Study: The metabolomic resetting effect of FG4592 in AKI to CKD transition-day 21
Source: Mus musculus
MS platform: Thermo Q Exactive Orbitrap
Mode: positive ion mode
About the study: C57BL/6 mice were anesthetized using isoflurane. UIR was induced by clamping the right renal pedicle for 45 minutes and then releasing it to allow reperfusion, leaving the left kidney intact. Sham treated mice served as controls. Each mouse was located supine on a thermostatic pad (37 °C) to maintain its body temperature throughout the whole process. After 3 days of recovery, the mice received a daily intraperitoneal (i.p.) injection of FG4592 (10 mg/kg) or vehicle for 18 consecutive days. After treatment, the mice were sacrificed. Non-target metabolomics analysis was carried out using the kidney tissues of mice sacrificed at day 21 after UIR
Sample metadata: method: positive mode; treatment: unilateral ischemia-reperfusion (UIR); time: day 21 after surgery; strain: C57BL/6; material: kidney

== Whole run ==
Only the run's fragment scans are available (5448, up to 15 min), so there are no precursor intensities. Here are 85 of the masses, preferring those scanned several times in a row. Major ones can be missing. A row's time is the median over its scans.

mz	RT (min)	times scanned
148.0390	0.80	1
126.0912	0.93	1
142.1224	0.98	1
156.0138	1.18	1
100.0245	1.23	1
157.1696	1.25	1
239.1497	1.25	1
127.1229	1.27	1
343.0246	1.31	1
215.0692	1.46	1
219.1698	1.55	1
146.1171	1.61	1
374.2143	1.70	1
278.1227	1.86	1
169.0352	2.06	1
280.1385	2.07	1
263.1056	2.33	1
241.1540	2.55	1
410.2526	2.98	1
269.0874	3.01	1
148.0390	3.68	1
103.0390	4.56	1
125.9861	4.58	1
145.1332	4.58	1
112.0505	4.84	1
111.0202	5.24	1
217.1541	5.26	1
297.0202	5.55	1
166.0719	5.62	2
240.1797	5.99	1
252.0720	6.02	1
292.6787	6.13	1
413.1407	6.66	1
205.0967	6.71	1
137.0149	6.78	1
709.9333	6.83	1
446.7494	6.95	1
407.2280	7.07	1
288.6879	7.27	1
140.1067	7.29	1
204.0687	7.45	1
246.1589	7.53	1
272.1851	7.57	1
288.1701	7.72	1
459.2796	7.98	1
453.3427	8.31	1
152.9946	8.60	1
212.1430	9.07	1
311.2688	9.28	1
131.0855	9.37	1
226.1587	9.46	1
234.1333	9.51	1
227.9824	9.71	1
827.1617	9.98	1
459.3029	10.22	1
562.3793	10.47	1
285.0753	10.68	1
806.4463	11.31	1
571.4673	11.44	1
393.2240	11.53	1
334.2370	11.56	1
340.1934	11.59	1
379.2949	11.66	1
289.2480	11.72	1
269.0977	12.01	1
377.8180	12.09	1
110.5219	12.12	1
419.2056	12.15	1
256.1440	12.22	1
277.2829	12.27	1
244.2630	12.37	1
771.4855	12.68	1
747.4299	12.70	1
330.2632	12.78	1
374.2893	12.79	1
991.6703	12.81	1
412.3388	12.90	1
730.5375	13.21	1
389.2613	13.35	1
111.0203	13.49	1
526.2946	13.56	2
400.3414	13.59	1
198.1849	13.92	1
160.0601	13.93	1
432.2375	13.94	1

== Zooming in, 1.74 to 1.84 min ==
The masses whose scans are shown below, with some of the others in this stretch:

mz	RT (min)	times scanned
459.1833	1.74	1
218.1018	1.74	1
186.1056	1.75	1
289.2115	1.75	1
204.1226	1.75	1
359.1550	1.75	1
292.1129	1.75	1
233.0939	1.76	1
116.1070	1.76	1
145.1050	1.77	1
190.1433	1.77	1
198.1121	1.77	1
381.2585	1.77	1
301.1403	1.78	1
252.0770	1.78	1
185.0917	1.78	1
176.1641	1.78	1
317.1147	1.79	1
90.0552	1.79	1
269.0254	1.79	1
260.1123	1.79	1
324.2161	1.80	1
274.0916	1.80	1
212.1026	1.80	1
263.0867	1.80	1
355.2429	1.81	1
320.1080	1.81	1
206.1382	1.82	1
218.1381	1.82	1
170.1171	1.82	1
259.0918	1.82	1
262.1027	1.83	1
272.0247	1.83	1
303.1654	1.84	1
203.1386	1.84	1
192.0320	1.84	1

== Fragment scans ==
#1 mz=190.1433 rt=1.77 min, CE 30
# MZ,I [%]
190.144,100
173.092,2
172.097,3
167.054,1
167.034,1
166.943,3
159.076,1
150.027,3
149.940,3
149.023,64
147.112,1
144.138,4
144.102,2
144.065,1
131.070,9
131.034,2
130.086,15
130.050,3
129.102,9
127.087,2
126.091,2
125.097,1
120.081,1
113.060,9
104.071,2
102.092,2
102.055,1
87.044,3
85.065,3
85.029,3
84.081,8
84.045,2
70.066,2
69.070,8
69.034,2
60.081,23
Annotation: Losses from the precursor: C3H9N to 131.070. Fragment formulas: 131.070 C6H11O3+, 130.086 C6H12NO2+, 113.060 C6H9O2+, 60.081 C3H10N+. Ion formula probably C9H20NO3+. Estimated probability 0.87.

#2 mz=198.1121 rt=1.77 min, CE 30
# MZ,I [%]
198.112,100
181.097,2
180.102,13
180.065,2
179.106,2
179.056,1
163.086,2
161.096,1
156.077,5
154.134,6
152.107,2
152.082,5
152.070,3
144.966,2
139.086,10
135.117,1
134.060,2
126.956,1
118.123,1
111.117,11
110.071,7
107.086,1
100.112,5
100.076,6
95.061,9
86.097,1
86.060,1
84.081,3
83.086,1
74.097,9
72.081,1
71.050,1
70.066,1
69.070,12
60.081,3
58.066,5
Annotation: Assigned product ions: 180.102 C10H14NO2+, 111.117 C8H15+, 69.070 C5H9+. Ion formula C10H16NO3+; adduct and structure open. Estimated probability 0.98.
Ranked candidates for C10H15NO3 [M+H]+: Desglymidodrine, COc1ccc(OC)c(C(O)CN)c1 (7%); Dioxifedrine, CNC(C)C(O)c1ccc(O)c(O)c1 (5%); none of these (88%)

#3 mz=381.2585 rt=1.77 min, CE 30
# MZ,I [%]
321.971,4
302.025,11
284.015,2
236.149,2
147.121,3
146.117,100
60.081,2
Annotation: Ranked ion formulas (unconfirmed): C17H37N2O7+ 0.13.

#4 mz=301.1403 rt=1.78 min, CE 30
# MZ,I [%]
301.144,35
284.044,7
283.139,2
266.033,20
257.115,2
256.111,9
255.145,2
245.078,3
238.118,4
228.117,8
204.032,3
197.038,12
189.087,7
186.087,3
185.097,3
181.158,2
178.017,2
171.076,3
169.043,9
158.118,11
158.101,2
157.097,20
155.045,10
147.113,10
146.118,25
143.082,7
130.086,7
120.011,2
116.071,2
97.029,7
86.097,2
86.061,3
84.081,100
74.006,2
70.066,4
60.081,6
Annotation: Small ions: 158.118 C8H16NO2+, 147.113 C6H15N2O2+, 146.118 C7H16NO2+, 97.029 C5H5O2+, 84.081 C5H10N+. Commonly read as 84.081 (lysine or pipecolate immonium), though other structures fit.

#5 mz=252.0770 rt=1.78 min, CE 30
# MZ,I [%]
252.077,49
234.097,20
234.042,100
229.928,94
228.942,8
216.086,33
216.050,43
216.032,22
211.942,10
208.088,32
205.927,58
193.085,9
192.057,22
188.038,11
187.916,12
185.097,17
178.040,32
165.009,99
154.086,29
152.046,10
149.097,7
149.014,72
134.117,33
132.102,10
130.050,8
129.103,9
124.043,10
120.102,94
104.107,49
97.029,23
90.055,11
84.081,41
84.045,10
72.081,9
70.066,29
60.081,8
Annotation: Losses from the precursor: CO2 to 208.088, C2H4O2 to 192.057. C9H15N3NaO2S+; most likely C9H15N3O2S as [M+Na]+. No structure assigned. Estimated probability 0.91. Class: Carboxylic acids and derivatives. This scan alone may not settle the call.

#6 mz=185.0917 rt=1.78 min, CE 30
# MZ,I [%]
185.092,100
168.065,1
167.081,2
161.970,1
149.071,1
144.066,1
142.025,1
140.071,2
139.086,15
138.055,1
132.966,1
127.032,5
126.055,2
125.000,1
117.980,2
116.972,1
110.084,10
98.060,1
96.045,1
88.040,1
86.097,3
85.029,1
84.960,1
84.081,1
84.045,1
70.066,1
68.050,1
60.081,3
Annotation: Losses from the precursor: H2O to 167.081, CH3NO to 140.071, CH2O2 to 139.086. Fragments: 139.086 C7H11N2O+, 86.097 C5H12N+, 60.081 C3H10N+. C8H13N2O3+; most likely C8H12N2O3 as [M+H]+. No structure assigned. Estimated probability 0.87.
Ranked candidates for C8H12N2O3 [M+H]+: 3-(2,3-dimethylimidazol-4-yl)-2-hydroxypropanoic acid, Cc1ncc(CC(O)C(=O)O)n1C (13%); none of these (87%)

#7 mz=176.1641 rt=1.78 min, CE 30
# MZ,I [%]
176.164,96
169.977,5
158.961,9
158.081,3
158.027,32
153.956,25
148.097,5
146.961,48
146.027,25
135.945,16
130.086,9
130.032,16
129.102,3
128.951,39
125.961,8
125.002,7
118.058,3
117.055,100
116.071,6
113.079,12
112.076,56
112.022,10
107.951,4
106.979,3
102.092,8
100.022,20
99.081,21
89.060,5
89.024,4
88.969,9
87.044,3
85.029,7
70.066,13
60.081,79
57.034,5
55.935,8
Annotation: Assigned product ions: 99.081 C6H11O+, 60.081 C3H10N+. Ion formula probably C9H22NO2+. The spectrum may be mixed.

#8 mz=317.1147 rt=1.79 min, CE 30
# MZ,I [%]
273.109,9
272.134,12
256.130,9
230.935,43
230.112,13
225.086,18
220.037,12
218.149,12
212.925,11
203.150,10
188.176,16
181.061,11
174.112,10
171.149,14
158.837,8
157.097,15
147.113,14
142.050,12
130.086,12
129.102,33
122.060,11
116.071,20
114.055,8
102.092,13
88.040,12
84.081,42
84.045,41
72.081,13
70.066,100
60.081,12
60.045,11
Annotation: Small ions: 147.113 C6H15N2O2+, 116.071 C5H10NO2+, 84.081 C5H10N+, 84.045 C4H6NO+, 70.066 C4H8N+. Commonly read as 84.081 (lysine or pipecolate immonium), 84.045 (glutamate or glutamine fragment), 70.066 (proline immonium), though other structures fit.

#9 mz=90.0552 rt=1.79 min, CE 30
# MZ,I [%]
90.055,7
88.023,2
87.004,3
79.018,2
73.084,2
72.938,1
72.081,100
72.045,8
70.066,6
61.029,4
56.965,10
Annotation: Assigned ions: 72.045 C3H6NO+, 61.029 C2H5O2+. Ion formula C3H8NO2+; adduct and structure open. Much of the strong signal is not assigned to this ion.

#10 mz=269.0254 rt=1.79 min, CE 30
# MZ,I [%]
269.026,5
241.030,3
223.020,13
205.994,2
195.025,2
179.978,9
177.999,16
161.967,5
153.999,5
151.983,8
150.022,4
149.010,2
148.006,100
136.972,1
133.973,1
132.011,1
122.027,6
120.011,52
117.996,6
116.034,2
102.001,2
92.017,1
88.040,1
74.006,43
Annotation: Fragment formulas: 177.999 C5H8NO2S2+, 148.006 C4H6NO3S+, 120.011 C3H6NO2S+, 74.006 C2H4NS+. C7H13N2O5S2+; most likely C7H12N2O5S2 as [M+H]+. No structure assigned. Estimated probability 1.00. Class: Carboxylic acids and derivatives.
Ranked candidates for C7H12N2O5S2 [M+H]+: NC(CSSCC(NC=O)C(=O)O)C(=O)O (in silico) (16%); none of these (84%)

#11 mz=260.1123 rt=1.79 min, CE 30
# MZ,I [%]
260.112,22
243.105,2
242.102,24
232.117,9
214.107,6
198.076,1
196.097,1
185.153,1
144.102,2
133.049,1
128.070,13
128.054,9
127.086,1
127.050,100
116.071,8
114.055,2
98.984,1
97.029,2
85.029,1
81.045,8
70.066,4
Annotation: Losses from the precursor: H2O to 242.102, C5H8O4 to 128.070. Ion formula C11H18NO6+; adduct and structure open. Another ion of the same compound would help confirm this. Much of the strong signal is not assigned to this ion.

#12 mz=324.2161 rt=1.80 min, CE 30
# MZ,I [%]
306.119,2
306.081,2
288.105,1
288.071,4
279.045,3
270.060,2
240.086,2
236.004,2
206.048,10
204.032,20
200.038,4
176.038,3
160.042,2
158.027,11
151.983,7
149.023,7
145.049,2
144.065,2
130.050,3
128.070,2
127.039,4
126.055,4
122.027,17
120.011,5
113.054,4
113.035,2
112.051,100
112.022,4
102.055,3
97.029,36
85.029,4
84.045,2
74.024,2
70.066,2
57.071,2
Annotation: Ion formula probably C18H30NO4+. This spectrum alone may not be enough to confirm it. The spectrum may be mixed.

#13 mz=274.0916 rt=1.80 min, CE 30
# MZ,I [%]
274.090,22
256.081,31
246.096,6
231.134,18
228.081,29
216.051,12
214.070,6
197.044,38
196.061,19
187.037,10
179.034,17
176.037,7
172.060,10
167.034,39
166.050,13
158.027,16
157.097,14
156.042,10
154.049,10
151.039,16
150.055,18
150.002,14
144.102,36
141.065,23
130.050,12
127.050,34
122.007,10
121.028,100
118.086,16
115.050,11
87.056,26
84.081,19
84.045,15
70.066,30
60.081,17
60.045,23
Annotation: Assigned product ions: 197.044 C9H9O5+, 167.034 C8H7O4+, 121.028 C7H5O2+. Ion formula C11H16NO7+; adduct and structure open. Estimated probability 0.99.
Ranked candidates: N-acetylneuraminate, CC(=O)NC1C(O)CC(O)(C(=O)O)OC1C(O)C(O)CO as [M+H-2H2O]+ (14%); 5-N-Acetyl-2-deoxy-2,3-didehydro-neuraminic acid, CC(=O)NC1C(O)C=C(C(=O)O)OC1C(O)C(O)CO as [M+H-H2O]+ (14%); none of these (72%)

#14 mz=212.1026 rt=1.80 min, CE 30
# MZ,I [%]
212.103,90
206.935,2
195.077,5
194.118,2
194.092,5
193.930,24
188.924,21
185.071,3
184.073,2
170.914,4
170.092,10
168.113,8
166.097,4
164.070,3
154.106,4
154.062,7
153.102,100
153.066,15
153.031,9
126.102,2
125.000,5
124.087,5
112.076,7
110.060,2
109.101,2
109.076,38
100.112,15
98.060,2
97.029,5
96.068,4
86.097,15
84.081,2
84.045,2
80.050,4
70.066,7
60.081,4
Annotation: Losses from the precursor: C2H2O to 170.092. Fragments: 153.102 C8H13N2O+, 109.076 C6H9N2+, 86.097 C5H12N+. Tentatively N-Acetyl-3-methylhistidine, CC(=O)NC(Cc1cncn1C)C(=O)O (C9H13N3O3, [M+H]+). Estimated probability 0.65. Class: Carboxylic acids and derivatives.
Ranked candidates for C9H13N3O3 [M+H]+: N-Acetyl-3-methylhistidine, CC(=O)NC(Cc1cncn1C)C(=O)O (65%); none of these (35%)

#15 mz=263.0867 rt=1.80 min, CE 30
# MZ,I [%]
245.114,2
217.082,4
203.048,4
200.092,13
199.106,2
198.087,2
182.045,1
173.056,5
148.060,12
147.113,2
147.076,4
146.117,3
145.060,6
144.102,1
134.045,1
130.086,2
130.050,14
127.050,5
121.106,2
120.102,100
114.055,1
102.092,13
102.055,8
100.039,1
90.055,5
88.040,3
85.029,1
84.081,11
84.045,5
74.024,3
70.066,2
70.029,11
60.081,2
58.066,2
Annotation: Ion formula probably C9H15N2O7+.

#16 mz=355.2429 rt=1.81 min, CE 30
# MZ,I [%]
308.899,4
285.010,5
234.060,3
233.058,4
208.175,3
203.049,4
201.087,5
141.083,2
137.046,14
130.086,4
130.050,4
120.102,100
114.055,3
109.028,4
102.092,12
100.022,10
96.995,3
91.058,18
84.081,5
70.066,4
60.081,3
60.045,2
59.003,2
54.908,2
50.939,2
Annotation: Small ions: 137.046 C5H5N4O+, 120.102 C5H14NO2+, 102.092 C5H12NO+.

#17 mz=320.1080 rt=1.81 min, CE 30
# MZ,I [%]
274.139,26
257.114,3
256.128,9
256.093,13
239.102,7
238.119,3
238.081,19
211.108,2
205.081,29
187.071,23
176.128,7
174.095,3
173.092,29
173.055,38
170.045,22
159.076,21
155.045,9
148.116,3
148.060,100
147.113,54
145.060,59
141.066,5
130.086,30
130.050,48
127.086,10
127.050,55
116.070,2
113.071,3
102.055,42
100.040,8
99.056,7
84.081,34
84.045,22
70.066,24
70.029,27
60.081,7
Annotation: Losses from the precursor: CH2O2 + H2O to 256.093. Small ions: 147.113 C6H15N2O2+, 145.060 C5H9N2O3+, 130.050 C5H8NO3+, 127.050 C5H7N2O2+, 102.055 C4H8NO2+.

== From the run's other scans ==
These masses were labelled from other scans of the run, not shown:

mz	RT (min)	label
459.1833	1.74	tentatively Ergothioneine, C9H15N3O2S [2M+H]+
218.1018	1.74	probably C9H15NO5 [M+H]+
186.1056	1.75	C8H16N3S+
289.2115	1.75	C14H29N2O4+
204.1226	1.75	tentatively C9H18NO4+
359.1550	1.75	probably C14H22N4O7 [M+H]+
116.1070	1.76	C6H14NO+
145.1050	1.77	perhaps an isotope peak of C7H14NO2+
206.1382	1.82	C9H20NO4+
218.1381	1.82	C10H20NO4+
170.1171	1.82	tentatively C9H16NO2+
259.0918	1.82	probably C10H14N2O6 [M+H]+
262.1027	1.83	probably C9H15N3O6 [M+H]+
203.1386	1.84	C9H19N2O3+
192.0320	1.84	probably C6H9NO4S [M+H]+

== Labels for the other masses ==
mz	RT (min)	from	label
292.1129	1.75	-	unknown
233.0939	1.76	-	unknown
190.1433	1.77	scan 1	tentatively C9H20NO3+
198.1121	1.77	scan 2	C10H16NO3+
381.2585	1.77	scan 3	unknown
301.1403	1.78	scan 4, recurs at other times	unknown (perhaps background, or a peak's tail)
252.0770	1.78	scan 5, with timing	probably [M+Na]+ of the molecule that gives 459.1833 (tentatively Ergothioneine)
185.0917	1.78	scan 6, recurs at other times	probably C8H12N2O3 [M+H]+ (perhaps background, or a peak's tail)
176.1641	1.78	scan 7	tentatively C9H22NO2+ (the spectrum may be mixed)
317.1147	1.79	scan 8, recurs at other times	unknown (perhaps background, or a peak's tail)
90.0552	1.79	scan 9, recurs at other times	probably C3H8NO2+ (the spectrum may be mixed) (perhaps background, or a peak's tail)
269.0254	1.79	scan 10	probably C7H12N2O5S2 [M+H]+
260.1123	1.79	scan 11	probably C11H18NO6+ (the spectrum may be mixed)
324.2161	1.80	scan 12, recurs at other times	tentatively C18H30NO4+ (the spectrum may be mixed) (perhaps background, or a peak's tail)
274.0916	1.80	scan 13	C11H16NO7+
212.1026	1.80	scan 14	tentatively N-Acetyl-3-methylhistidine, C9H13N3O3 [M+H]+
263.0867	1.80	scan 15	tentatively C9H15N2O7+
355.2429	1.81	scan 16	unknown
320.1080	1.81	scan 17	unknown
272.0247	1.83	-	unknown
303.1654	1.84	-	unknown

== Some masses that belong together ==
- At 1.74 min, 2 masses probably come from one molecule, tentatively Ergothioneine (C9H15N3O2S): 459.1833 [2M+H]+ and 252.0770 [M+Na]+.